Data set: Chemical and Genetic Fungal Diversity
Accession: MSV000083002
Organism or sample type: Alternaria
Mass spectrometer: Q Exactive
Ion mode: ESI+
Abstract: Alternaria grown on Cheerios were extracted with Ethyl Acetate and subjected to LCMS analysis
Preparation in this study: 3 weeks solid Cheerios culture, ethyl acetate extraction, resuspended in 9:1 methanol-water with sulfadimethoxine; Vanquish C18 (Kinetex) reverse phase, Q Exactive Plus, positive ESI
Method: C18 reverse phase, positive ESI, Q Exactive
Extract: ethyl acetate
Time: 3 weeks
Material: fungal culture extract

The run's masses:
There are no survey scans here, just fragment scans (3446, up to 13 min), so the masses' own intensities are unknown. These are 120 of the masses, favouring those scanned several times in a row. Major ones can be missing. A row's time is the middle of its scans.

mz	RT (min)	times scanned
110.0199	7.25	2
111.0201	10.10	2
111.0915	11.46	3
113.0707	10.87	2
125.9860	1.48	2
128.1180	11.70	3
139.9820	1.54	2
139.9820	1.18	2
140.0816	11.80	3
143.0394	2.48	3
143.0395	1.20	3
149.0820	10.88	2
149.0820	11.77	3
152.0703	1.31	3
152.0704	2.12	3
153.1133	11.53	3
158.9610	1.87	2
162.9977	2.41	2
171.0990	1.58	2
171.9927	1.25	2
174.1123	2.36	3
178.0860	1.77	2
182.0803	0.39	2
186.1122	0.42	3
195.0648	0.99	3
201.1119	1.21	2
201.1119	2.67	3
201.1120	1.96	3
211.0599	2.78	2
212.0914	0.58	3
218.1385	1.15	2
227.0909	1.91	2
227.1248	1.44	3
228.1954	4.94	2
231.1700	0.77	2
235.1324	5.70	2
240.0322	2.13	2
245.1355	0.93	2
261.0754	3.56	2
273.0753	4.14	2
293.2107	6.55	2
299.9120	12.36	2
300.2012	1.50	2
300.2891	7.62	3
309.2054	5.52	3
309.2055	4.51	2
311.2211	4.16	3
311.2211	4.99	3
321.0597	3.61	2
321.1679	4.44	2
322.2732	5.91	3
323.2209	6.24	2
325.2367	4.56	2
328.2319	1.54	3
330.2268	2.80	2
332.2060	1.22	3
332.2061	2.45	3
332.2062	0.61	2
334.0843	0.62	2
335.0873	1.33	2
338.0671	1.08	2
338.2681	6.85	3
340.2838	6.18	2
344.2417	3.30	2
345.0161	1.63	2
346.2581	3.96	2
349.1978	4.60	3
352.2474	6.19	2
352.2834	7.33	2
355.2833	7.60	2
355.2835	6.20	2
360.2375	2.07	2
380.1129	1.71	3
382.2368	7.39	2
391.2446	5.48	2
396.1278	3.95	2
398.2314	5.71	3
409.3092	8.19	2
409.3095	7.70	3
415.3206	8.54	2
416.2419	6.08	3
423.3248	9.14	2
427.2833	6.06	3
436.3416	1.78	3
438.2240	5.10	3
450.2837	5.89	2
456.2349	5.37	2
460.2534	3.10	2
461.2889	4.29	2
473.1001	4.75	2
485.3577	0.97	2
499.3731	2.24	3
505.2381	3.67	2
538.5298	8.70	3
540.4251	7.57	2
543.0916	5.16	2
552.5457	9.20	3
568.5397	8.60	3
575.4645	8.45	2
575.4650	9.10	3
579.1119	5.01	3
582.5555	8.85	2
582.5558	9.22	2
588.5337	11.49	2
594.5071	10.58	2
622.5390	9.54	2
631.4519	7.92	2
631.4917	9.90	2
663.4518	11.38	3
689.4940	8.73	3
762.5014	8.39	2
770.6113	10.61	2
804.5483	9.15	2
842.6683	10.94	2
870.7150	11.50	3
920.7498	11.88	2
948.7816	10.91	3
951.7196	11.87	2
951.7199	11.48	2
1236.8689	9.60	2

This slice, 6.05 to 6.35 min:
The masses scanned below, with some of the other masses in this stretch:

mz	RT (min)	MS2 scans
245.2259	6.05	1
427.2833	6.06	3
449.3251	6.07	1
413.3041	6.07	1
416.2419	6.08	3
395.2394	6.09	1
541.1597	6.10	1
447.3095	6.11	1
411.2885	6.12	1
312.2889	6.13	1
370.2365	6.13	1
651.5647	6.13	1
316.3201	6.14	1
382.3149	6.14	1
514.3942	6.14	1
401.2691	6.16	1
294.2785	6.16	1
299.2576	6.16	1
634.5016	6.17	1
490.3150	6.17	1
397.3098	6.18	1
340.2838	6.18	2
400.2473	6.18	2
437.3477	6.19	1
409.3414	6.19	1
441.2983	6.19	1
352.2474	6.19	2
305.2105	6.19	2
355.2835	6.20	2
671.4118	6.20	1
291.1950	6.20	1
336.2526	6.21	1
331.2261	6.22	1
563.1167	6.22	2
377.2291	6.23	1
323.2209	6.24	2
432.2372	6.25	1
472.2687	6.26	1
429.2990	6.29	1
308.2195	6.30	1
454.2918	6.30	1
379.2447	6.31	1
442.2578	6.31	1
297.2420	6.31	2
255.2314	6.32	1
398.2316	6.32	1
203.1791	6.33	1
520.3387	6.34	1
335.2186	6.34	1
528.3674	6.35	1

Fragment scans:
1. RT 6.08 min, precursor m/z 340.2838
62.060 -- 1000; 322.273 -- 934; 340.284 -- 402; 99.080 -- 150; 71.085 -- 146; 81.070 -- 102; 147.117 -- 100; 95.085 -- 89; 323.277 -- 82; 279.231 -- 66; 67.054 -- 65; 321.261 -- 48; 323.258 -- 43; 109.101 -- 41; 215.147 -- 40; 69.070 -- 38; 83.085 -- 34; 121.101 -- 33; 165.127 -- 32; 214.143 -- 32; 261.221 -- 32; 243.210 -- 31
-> Likely formula C20H37NO3 ([M+H]+, ion C20H38NO3+). Confidence 0.93. Class: Organonitrogen compounds.
Fragment ions:
  m/z 340.284 C20H38NO3+ precursor
  m/z 323.258 C20H35O3+
  m/z 322.273 C20H36NO2+
  m/z 279.231 C18H31O2+
  m/z 147.117 C11H15+
  m/z 109.101 C8H13+
  m/z 99.080 C6H11O+
  m/z 95.085 C7H11+
  m/z 81.070 C6H9+
  m/z 71.085 C5H11+
  m/z 67.054 C5H7+
  m/z 62.060 C2H8NO+

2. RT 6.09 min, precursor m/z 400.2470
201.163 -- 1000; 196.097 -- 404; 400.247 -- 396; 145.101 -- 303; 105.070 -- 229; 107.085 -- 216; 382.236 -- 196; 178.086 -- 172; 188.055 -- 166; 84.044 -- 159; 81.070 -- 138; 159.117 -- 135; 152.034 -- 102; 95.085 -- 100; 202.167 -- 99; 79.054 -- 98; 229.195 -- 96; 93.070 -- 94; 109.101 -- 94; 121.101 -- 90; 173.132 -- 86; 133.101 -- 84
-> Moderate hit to Altersetin, CC=CC=CC1C=CC2CC(C)CCC2C1(C)C(O)=C1C(=O)C(C(C)O)N=C1O; C24H33NO4 as [M+H]+. The formula is firmer than the structure. The isomer CC=CC=CC1C=CC2CC(C)CCC2C1(C)C(=O)c1c(O)[nH]c(C(C)O)c1O fits about as well. Belongs to Pyrrolines.
Fragment ions:
  m/z 400.247 C24H34NO4+ precursor
  m/z 382.236 C24H32NO3+
  m/z 201.163 C15H21+
  m/z 196.097 C10H14NO3+
  m/z 178.086 C10H12NO2+
  m/z 173.132 C13H17+
  m/z 159.117 C12H15+
  m/z 152.034 C7H6NO3+
  m/z 145.101 C11H13+
  m/z 133.101 C10H13+
  m/z 109.101 C8H13+
  m/z 107.085 C8H11+
  m/z 105.070 C8H9+
  m/z 95.085 C7H11+
  m/z 93.070 C7H9+
  m/z 84.044 C4H6NO+
  m/z 81.070 C6H9+
  m/z 79.054 C6H7+

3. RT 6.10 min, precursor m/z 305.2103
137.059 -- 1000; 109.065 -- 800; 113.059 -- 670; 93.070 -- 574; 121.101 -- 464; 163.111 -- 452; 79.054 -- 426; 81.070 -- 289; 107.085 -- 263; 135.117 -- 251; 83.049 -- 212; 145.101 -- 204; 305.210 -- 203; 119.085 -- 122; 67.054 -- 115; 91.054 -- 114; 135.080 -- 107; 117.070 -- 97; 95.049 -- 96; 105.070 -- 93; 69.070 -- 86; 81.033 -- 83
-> Composition C19H29O3+; not identified further. Confidence 1.00.
Fragment ions:
  m/z 305.210 C19H29O3+ precursor
  m/z 163.111 C11H15O+
  m/z 145.101 C11H13+
  m/z 137.059 C8H9O2+
  m/z 135.117 C10H15+
  m/z 135.080 C9H11O+
  m/z 119.085 C9H11+
  m/z 117.070 C9H9+
  m/z 113.059 C6H9O2+
  m/z 109.065 C7H9O+
  m/z 107.085 C8H11+
  m/z 105.070 C8H9+
  m/z 95.049 C6H7O+
  m/z 93.070 C7H9+
  m/z 91.054 C7H7+
  m/z 83.049 C5H7O+
  m/z 81.070 C6H9+
  m/z 81.033 C5H5O+
  m/z 79.054 C6H7+
  m/z 69.070 C5H9+
  m/z 67.054 C5H7+

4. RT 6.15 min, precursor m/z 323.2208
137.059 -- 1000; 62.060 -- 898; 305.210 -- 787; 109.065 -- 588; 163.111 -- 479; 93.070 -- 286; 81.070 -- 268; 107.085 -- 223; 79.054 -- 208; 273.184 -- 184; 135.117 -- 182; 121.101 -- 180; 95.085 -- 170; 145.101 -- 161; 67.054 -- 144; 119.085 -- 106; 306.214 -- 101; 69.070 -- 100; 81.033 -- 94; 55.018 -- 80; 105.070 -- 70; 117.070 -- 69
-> Composition C19H31O4+; not identified further. Confidence 1.00.
Fragment ions:
  m/z 305.210 C19H29O3+
  m/z 273.184 C18H25O2+
  m/z 163.111 C11H15O+
  m/z 145.101 C11H13+
  m/z 137.059 C8H9O2+
  m/z 135.117 C10H15+
  m/z 119.085 C9H11+
  m/z 117.070 C9H9+
  m/z 109.065 C7H9O+
  m/z 107.085 C8H11+
  m/z 105.070 C8H9+
  m/z 95.085 C7H11+
  m/z 93.070 C7H9+
  m/z 81.070 C6H9+
  m/z 81.033 C5H5O+
  m/z 79.054 C6H7+
  m/z 69.070 C5H9+
  m/z 67.054 C5H7+
  m/z 55.018 C3H3O+

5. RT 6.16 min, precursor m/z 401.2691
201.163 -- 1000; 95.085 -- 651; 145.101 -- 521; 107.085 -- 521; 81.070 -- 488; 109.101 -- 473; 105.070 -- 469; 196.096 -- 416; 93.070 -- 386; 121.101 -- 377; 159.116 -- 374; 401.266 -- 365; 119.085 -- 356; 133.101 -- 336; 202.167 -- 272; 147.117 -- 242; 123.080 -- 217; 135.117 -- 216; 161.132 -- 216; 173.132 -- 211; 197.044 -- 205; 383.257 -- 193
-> Likely formula C25H36O4 ([M+H]+, ion C25H37O4+). A better scan would help confirm this. Confidence 0.78.
Candidates for C25H36O4 [M+H]+, with the chance of each:
  cacospongionolide B, C=C1CCCC2C1(C)CCC(C)C2(C)CCC1=CCC(C2=CC(=O)OC2O)OC1 (15%)
  cacospongionolide, CC1CCC23CC2(C)CCCC3C1(C)CCC1=CCC(C2=CC(=O)OC2O)OC1 (4%)
  not listed (81%)
Fragment ions:
  m/z 401.266 C25H37O4+ precursor
  m/z 383.257 C25H35O3+
  m/z 201.163 C15H21+
  m/z 173.132 C13H17+
  m/z 161.132 C12H17+
  m/z 159.116 C12H15+
  m/z 147.117 C11H15+
  m/z 145.101 C11H13+
  m/z 135.117 C10H15+
  m/z 133.101 C10H13+
  m/z 123.080 C8H11O+
  m/z 119.085 C9H11+
  m/z 109.101 C8H13+
  m/z 107.085 C8H11+
  m/z 105.070 C8H9+
  m/z 95.085 C7H11+
  m/z 93.070 C7H9+
  m/z 81.070 C6H9+

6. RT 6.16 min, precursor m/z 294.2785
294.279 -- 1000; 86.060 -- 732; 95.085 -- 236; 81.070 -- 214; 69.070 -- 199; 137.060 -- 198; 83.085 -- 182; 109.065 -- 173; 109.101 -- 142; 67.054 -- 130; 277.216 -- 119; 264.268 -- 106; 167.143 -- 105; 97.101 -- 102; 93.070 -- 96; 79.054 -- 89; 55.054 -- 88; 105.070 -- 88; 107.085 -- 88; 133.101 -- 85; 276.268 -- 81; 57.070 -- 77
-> Composition C19H36NO+; not identified further. Confidence 0.99.
Fragment ions:
  m/z 294.279 C19H36NO+ precursor
  m/z 276.268 C19H34N+
  m/z 264.268 C18H34N+
  m/z 167.143 C11H19O+
  m/z 133.101 C10H13+
  m/z 109.101 C8H13+
  m/z 109.065 C7H9O+
  m/z 107.085 C8H11+
  m/z 105.070 C8H9+
  m/z 97.101 C7H13+
  m/z 95.085 C7H11+
  m/z 93.070 C7H9+
  m/z 86.060 C4H8NO+
  m/z 83.085 C6H11+
  m/z 81.070 C6H9+
  m/z 79.054 C6H7+
  m/z 69.070 C5H9+
  m/z 67.054 C5H7+
  m/z 57.070 C4H9+
  m/z 55.054 C4H7+

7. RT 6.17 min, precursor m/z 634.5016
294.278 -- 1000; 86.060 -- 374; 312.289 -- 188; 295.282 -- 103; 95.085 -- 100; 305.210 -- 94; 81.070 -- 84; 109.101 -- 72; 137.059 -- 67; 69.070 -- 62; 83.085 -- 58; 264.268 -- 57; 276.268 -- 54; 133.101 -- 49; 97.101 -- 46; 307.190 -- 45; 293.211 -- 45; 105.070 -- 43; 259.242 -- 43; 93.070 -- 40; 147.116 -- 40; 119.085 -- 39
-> Ranked ion formulas (unconfirmed): C38H68NO6+, score 0.50. If C38H68NO6+: fragment formulas: 312.289 C19H38NO2+, 307.190 C18H27O4+, 305.210 C19H29O3+, 294.278 C19H36NO+, 293.211 C18H29O3+, 276.268 C19H34N+, 264.268 C18H34N+, 259.242 C19H31+, 137.059 C8H9O2+, 133.101 C10H13+, 109.101 C8H13+, 105.070 C8H9+, 97.101 C7H13+, 95.085 C7H11+, 93.070 C7H9+, 83.085 C6H11+, 81.070 C6H9+, 69.070 C5H9+. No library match.

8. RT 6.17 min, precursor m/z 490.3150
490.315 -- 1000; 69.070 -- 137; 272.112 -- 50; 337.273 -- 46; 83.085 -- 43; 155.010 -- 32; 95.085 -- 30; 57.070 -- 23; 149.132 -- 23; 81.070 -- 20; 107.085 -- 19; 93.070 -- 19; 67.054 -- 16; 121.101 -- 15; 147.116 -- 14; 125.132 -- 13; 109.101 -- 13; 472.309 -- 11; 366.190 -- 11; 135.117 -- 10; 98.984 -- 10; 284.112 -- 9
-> Tentative composition C28H44NO6+. Confidence 0.78.
Fragment ions:
  m/z 490.315 C28H44NO6+ precursor
  m/z 366.190 C19H28NO6+
  m/z 337.273 C21H37O3+
  m/z 284.112 C13H18NO6+
  m/z 272.112 C12H18NO6+
  m/z 149.132 C11H17+
  m/z 147.116 C11H15+
  m/z 135.117 C10H15+
  m/z 125.132 C9H17+
  m/z 109.101 C8H13+
  m/z 107.085 C8H11+
  m/z 95.085 C7H11+
  m/z 93.070 C7H9+
  m/z 83.085 C6H11+
  m/z 81.070 C6H9+
  m/z 69.070 C5H9+
  m/z 67.054 C5H7+
  m/z 57.070 C4H9+

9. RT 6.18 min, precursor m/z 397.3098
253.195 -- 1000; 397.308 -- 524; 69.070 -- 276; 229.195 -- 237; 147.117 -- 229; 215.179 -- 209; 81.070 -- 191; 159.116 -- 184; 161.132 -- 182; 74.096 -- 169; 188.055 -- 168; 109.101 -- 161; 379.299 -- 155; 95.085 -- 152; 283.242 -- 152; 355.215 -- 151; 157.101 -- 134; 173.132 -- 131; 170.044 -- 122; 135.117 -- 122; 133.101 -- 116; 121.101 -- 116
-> Composition C27H41O2+; not identified further. Confidence 1.00.
Fragment ions:
  m/z 397.308 C27H41O2+ precursor
  m/z 379.299 C27H39O+
  m/z 283.242 C21H31+
  m/z 253.195 C19H25+
  m/z 229.195 C17H25+
  m/z 215.179 C16H23+
  m/z 173.132 C13H17+
  m/z 161.132 C12H17+
  m/z 159.116 C12H15+
  m/z 157.101 C12H13+
  m/z 147.117 C11H15+
  m/z 135.117 C10H15+
  m/z 133.101 C10H13+
  m/z 109.101 C8H13+
  m/z 95.085 C7H11+
  m/z 81.070 C6H9+
  m/z 69.070 C5H9+

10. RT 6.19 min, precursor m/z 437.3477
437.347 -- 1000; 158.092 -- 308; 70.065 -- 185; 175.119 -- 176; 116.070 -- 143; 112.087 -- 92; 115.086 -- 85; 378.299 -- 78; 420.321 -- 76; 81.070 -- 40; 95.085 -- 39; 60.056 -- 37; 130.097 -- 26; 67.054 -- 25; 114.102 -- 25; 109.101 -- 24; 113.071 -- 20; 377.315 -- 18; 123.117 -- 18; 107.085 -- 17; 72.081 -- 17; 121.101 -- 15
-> Likely formula C24H44N4O3 ([M+H]+, ion C24H45N4O3+). Confidence 0.99. Class: Carboxylic acids and derivatives.
Fragment ions:
  m/z 437.347 C24H45N4O3+ precursor
  m/z 420.321 C24H42N3O3+
  m/z 378.299 C23H40NO3+
  m/z 377.315 C23H41N2O2+
  m/z 175.119 C6H15N4O2+
  m/z 158.092 C6H12N3O2+
  m/z 130.097 C5H12N3O+
  m/z 123.117 C9H15+
  m/z 116.070 C5H10NO2+
  m/z 115.086 C5H11N2O+
  m/z 114.102 C5H12N3+
  m/z 113.071 C5H9N2O+
  m/z 112.087 C5H10N3+
  m/z 109.101 C8H13+
  m/z 107.085 C8H11+
  m/z 95.085 C7H11+
  m/z 81.070 C6H9+
  m/z 72.081 C4H10N+
  m/z 70.065 C4H8N+
  m/z 67.054 C5H7+

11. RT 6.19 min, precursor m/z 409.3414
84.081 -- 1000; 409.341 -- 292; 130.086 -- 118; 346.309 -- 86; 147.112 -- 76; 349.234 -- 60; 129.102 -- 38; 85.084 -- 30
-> Likely formula C24H44N2O3 ([M+H]+, ion C24H45N2O3+). Confidence 0.99. Class: Carboxylic acids and derivatives.
Fragment ions:
  m/z 409.341 C24H45N2O3+ precursor
  m/z 346.309 C23H40NO+
  m/z 147.112 C6H15N2O2+
  m/z 130.086 C6H12NO2+
  m/z 84.081 C5H10N+

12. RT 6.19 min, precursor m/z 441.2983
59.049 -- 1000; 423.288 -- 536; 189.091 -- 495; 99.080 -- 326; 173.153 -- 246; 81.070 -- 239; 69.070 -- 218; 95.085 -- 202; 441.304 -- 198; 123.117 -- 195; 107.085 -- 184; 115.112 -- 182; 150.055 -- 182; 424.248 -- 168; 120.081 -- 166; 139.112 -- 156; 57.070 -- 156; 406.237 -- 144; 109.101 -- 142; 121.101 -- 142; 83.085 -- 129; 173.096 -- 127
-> Level 4: C28H41O4+.
Fragment ions:
  m/z 441.304 C28H41O4+ precursor
  m/z 423.288 C28H39O3+
  m/z 189.091 C12H13O2+
  m/z 173.153 C10H21O2+
  m/z 173.096 C12H13O+
  m/z 139.112 C9H15O+
  m/z 123.117 C9H15+
  m/z 115.112 C7H15O+
  m/z 109.101 C8H13+
  m/z 107.085 C8H11+
  m/z 99.080 C6H11O+
  m/z 95.085 C7H11+
  m/z 83.085 C6H11+
  m/z 81.070 C6H9+
  m/z 69.070 C5H9+
  m/z 59.049 C3H7O+
  m/z 57.070 C4H9+

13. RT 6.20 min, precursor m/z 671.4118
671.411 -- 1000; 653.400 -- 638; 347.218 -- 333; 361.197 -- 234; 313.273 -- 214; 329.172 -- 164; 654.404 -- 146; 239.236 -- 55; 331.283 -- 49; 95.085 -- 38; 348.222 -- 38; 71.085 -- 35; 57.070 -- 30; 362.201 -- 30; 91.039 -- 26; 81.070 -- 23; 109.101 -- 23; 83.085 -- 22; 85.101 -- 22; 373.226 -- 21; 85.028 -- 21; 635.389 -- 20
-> Likely formula C37H60O9 ([M+Na]+, ion C37H60NaO9+). Confidence 0.87.
Fragment ions:
  m/z 671.411 C37H60NaO9+ precursor
  m/z 653.400 C37H58NaO8+
  m/z 361.197 C19H30NaO5+
  m/z 347.218 C19H32NaO4+
  m/z 331.283 C19H39O4+
  m/z 329.172 C18H26NaO4+
  m/z 313.273 C19H37O3+
  m/z 239.236 C16H31O+
  m/z 95.085 C7H11+
  m/z 91.039 C3H7O3+
  m/z 71.085 C5H11+
  m/z 57.070 C4H9+

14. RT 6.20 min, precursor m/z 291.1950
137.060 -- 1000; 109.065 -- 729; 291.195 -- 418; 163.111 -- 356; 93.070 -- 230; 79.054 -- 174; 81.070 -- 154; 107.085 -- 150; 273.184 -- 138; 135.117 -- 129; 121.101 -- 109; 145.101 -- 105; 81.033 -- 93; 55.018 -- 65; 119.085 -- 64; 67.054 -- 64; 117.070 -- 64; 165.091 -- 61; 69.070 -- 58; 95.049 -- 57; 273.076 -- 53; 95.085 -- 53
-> Composition C18H27O3+; not identified further. Confidence 1.00.
Fragment ions:
  m/z 291.195 C18H27O3+ precursor
  m/z 273.184 C18H25O2+
  m/z 165.091 C10H13O2+
  m/z 163.111 C11H15O+
  m/z 145.101 C11H13+
  m/z 137.060 C8H9O2+
  m/z 135.117 C10H15+
  m/z 119.085 C9H11+
  m/z 117.070 C9H9+
  m/z 109.065 C7H9O+
  m/z 107.085 C8H11+
  m/z 95.085 C7H11+
  m/z 95.049 C6H7O+
  m/z 93.070 C7H9+
  m/z 81.070 C6H9+
  m/z 81.033 C5H5O+
  m/z 79.054 C6H7+
  m/z 69.070 C5H9+
  m/z 67.054 C5H7+
  m/z 55.018 C3H3O+

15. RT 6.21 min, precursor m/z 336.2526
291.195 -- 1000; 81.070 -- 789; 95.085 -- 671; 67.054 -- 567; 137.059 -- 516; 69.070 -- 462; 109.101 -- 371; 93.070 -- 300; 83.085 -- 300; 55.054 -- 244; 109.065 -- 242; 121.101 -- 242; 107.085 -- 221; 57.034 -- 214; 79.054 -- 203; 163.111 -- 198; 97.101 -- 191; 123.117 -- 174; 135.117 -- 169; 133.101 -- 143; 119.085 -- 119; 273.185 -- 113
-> Composition C20H34NO3+; not identified further. Confidence 1.00.
Fragment ions:
  m/z 291.195 C18H27O3+
  m/z 273.185 C18H25O2+
  m/z 163.111 C11H15O+
  m/z 137.059 C8H9O2+
  m/z 135.117 C10H15+
  m/z 133.101 C10H13+
  m/z 123.117 C9H15+
  m/z 119.085 C9H11+
  m/z 109.101 C8H13+
  m/z 109.065 C7H9O+
  m/z 107.085 C8H11+
  m/z 97.101 C7H13+
  m/z 95.085 C7H11+
  m/z 93.070 C7H9+
  m/z 83.085 C6H11+
  m/z 81.070 C6H9+
  m/z 79.054 C6H7+
  m/z 69.070 C5H9+
  m/z 67.054 C5H7+
  m/z 57.034 C3H5O+
  m/z 55.054 C4H7+

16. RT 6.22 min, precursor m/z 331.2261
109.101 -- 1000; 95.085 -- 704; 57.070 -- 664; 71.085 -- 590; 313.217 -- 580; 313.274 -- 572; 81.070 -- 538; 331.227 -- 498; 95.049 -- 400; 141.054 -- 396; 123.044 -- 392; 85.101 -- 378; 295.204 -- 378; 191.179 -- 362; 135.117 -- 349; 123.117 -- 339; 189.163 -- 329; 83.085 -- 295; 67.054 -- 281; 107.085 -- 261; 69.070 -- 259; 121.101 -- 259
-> Composition C21H31O3+; not identified further. Confidence 1.00. Class: Prenol lipids.
Fragment ions:
  m/z 331.227 C21H31O3+ precursor
  m/z 313.217 C21H29O2+
  m/z 295.204 C21H27O+
  m/z 191.179 C14H23+
  m/z 189.163 C14H21+
  m/z 141.054 C7H9O3+
  m/z 135.117 C10H15+
  m/z 123.117 C9H15+
  m/z 123.044 C7H7O2+
  m/z 109.101 C8H13+
  m/z 107.085 C8H11+
  m/z 95.085 C7H11+
  m/z 95.049 C6H7O+
  m/z 85.101 C6H13+
  m/z 83.085 C6H11+
  m/z 81.070 C6H9+
  m/z 71.085 C5H11+
  m/z 69.070 C5H9+
  m/z 67.054 C5H7+
  m/z 57.070 C4H9+

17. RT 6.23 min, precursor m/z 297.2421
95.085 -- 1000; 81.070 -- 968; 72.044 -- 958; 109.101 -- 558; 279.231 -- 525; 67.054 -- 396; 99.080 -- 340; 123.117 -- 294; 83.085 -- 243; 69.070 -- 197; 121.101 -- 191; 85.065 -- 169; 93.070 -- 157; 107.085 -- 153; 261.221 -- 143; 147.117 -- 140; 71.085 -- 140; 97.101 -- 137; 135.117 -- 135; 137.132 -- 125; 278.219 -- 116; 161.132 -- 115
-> Composition C18H33O3+; not identified further. Confidence 1.00.
Fragment ions:
  m/z 279.231 C18H31O2+
  m/z 261.221 C18H29O+
  m/z 161.132 C12H17+
  m/z 147.117 C11H15+
  m/z 137.132 C10H17+
  m/z 135.117 C10H15+
  m/z 123.117 C9H15+
  m/z 109.101 C8H13+
  m/z 107.085 C8H11+
  m/z 99.080 C6H11O+
  m/z 97.101 C7H13+
  m/z 95.085 C7H11+
  m/z 93.070 C7H9+
  m/z 85.065 C5H9O+
  m/z 83.085 C6H11+
  m/z 81.070 C6H9+
  m/z 71.085 C5H11+
  m/z 69.070 C5H9+
  m/z 67.054 C5H7+

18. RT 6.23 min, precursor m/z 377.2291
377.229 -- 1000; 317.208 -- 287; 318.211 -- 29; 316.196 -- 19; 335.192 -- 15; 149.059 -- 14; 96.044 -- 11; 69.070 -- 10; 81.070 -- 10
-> Likely formula C20H34O5 ([M+Na]+, ion C20H34NaO5+). Confidence 0.97.
Fragment ions:
  m/z 377.229 C20H34NaO5+ precursor
  m/z 317.208 C18H30NaO3+
  m/z 149.059 C9H9O2+

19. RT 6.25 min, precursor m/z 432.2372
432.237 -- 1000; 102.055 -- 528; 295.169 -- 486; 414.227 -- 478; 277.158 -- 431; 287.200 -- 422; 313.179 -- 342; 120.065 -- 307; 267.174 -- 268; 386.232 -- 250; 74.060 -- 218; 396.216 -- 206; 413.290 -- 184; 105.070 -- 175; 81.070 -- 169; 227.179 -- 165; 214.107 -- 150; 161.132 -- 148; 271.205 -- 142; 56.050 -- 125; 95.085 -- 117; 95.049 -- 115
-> Composition C24H34NO6+; not identified further. Confidence 0.98.
Fragment ions:
  m/z 432.237 C24H34NO6+ precursor
  m/z 414.227 C24H32NO5+
  m/z 396.216 C24H30NO4+
  m/z 386.232 C23H32NO4+
  m/z 313.179 C20H25O3+
  m/z 295.169 C20H23O2+
  m/z 287.200 C19H27O2+
  m/z 271.205 C19H27O+
  m/z 267.174 C19H23O+
  m/z 227.179 C17H23+
  m/z 214.107 C10H16NO4+
  m/z 161.132 C12H17+
  m/z 120.065 C4H10NO3+
  m/z 105.070 C8H9+
  m/z 102.055 C4H8NO2+
  m/z 95.085 C7H11+
  m/z 95.049 C6H7O+
  m/z 81.070 C6H9+
  m/z 74.060 C3H8NO+
  m/z 56.050 C3H6N+

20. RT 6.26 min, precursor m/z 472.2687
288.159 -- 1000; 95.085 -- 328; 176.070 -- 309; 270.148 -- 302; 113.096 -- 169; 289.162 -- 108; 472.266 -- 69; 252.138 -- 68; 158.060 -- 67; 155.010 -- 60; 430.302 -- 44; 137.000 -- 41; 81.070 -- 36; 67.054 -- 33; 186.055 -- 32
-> Tentative composition C27H38NO6+. Confidence 0.77.
Fragment ions:
  m/z 472.266 C27H38NO6+ precursor
  m/z 288.159 C17H22NO3+
  m/z 270.148 C17H20NO2+
  m/z 252.138 C17H18NO+
  m/z 176.070 C10H10NO2+
  m/z 158.060 C10H8NO+
  m/z 113.096 C7H13O+
  m/z 95.085 C7H11+

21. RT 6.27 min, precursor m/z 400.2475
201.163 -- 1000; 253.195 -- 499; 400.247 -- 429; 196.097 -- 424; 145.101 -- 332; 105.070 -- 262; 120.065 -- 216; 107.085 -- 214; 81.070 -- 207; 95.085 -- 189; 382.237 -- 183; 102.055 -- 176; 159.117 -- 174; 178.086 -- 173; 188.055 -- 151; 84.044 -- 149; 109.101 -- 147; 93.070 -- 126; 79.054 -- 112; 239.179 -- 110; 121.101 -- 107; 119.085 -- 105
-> Likely formula C24H33NO4 ([M+H]+, ion C24H34NO4+). Confidence 0.82.
Fragment ions:
  m/z 400.247 C24H34NO4+ precursor
  m/z 382.237 C24H32NO3+
  m/z 253.195 C19H25+
  m/z 239.179 C18H23+
  m/z 201.163 C15H21+
  m/z 196.097 C10H14NO3+
  m/z 178.086 C10H12NO2+
  m/z 159.117 C12H15+
  m/z 145.101 C11H13+
  m/z 120.065 C4H10NO3+
  m/z 119.085 C9H11+
  m/z 109.101 C8H13+
  m/z 107.085 C8H11+
  m/z 105.070 C8H9+
  m/z 102.055 C4H8NO2+
  m/z 95.085 C7H11+
  m/z 93.070 C7H9+
  m/z 84.044 C4H6NO+
  m/z 81.070 C6H9+
  m/z 79.054 C6H7+

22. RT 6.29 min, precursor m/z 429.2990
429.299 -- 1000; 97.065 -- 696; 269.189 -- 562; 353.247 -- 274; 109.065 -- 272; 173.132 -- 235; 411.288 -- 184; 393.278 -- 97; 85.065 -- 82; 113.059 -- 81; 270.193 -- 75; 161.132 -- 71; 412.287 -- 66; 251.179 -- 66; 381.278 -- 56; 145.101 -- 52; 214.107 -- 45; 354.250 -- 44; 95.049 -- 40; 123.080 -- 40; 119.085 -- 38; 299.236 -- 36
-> Composition C27H41O4+; not identified further. Confidence 1.00. Class: Steroids and steroid derivatives.
Fragment ions:
  m/z 429.299 C27H41O4+ precursor
  m/z 411.288 C27H39O3+
  m/z 393.278 C27H37O2+
  m/z 381.278 C26H37O2+
  m/z 353.247 C24H33O2+
  m/z 299.236 C21H31O+
  m/z 269.189 C19H25O+
  m/z 251.179 C19H23+
  m/z 173.132 C13H17+
  m/z 161.132 C12H17+
  m/z 145.101 C11H13+
  m/z 123.080 C8H11O+
  m/z 119.085 C9H11+
  m/z 113.059 C6H9O2+
  m/z 109.065 C7H9O+
  m/z 97.065 C6H9O+
  m/z 95.049 C6H7O+
  m/z 85.065 C5H9O+

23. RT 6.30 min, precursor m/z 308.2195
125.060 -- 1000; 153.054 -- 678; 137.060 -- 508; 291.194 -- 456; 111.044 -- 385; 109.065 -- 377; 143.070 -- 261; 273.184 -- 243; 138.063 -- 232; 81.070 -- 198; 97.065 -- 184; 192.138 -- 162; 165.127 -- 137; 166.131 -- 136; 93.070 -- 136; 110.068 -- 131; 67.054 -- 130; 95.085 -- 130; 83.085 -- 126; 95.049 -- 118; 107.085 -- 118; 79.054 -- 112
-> Losses from the precursor: NH3 to 291.194. By mass alone: 143.070 C7H11O3+, 107.085 C8H11+, 97.065 C6H9O+, 95.085 C7H11+, 95.049 C6H7O+, 93.070 C7H9+, 83.085 C6H11+, 81.070 C6H9+, 79.054 C6H7+, 67.054 C5H7+. No formula scored well. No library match.

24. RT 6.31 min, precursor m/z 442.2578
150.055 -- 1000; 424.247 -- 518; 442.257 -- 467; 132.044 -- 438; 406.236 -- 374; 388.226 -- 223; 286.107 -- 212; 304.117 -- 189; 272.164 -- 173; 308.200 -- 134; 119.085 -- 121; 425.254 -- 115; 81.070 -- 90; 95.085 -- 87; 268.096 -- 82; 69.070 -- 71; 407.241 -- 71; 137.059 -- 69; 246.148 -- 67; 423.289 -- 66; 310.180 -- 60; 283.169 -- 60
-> Composition C26H36NO5+; not identified further. Confidence 0.96.
Fragment ions:
  m/z 442.257 C26H36NO5+ precursor
  m/z 424.247 C26H34NO4+
  m/z 406.236 C26H32NO3+
  m/z 388.226 C26H30NO2+
  m/z 310.180 C20H24NO2+
  m/z 308.200 C21H26NO+
  m/z 304.117 C16H18NO5+
  m/z 286.107 C16H16NO4+
  m/z 283.169 C19H23O2+
  m/z 272.164 C17H22NO2+
  m/z 268.096 C16H14NO3+
  m/z 246.148 C15H20NO2+
  m/z 150.055 C8H8NO2+
  m/z 137.059 C8H9O2+
  m/z 132.044 C8H6NO+
  m/z 119.085 C9H11+
  m/z 95.085 C7H11+
  m/z 81.070 C6H9+
  m/z 69.070 C5H9+

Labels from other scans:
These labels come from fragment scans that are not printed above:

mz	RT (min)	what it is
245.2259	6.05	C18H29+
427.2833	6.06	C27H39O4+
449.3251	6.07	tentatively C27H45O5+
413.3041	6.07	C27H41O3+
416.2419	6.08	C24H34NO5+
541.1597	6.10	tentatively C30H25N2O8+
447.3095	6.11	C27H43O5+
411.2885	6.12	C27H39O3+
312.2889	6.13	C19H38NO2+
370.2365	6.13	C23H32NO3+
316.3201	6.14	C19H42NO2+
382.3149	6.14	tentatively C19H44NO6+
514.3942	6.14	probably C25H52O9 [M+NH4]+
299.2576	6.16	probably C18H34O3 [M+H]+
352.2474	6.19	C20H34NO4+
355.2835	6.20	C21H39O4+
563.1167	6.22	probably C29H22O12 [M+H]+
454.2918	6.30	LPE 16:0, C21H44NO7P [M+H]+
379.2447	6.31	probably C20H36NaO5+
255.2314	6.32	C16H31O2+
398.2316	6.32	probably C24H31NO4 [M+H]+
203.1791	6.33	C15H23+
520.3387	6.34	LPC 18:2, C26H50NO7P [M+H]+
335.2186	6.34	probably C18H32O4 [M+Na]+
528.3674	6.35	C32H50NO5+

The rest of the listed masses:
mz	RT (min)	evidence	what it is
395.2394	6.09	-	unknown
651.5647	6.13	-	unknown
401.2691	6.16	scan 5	probably C25H36O4 [M+H]+
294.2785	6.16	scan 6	C19H36NO+
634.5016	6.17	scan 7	unknown
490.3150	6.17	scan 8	tentatively C28H44NO6+
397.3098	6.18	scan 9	C27H41O2+
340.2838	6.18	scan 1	probably C20H37NO3 [M+H]+
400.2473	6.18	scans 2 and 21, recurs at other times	tentatively Altersetin or an isomer, C24H33NO4 [M+H]+ (perhaps background, or a peak's tail)
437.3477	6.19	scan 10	probably C24H44N4O3 [M+H]+
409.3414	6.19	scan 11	probably C24H44N2O3 [M+H]+
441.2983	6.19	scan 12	C28H41O4+
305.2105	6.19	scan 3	C19H29O3+
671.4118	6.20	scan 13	probably C37H60O9 [M+Na]+
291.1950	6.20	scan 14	C18H27O3+
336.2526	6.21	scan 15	C20H34NO3+
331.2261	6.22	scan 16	C21H31O3+
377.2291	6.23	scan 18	probably C20H34O5 [M+Na]+
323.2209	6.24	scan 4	C19H31O4+
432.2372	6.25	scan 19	C24H34NO6+
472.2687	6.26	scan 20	tentatively C27H38NO6+
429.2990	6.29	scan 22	C27H41O4+
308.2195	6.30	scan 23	unknown
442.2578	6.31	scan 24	C26H36NO5+
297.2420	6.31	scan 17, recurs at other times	C18H33O3+ (perhaps background, or a peak's tail)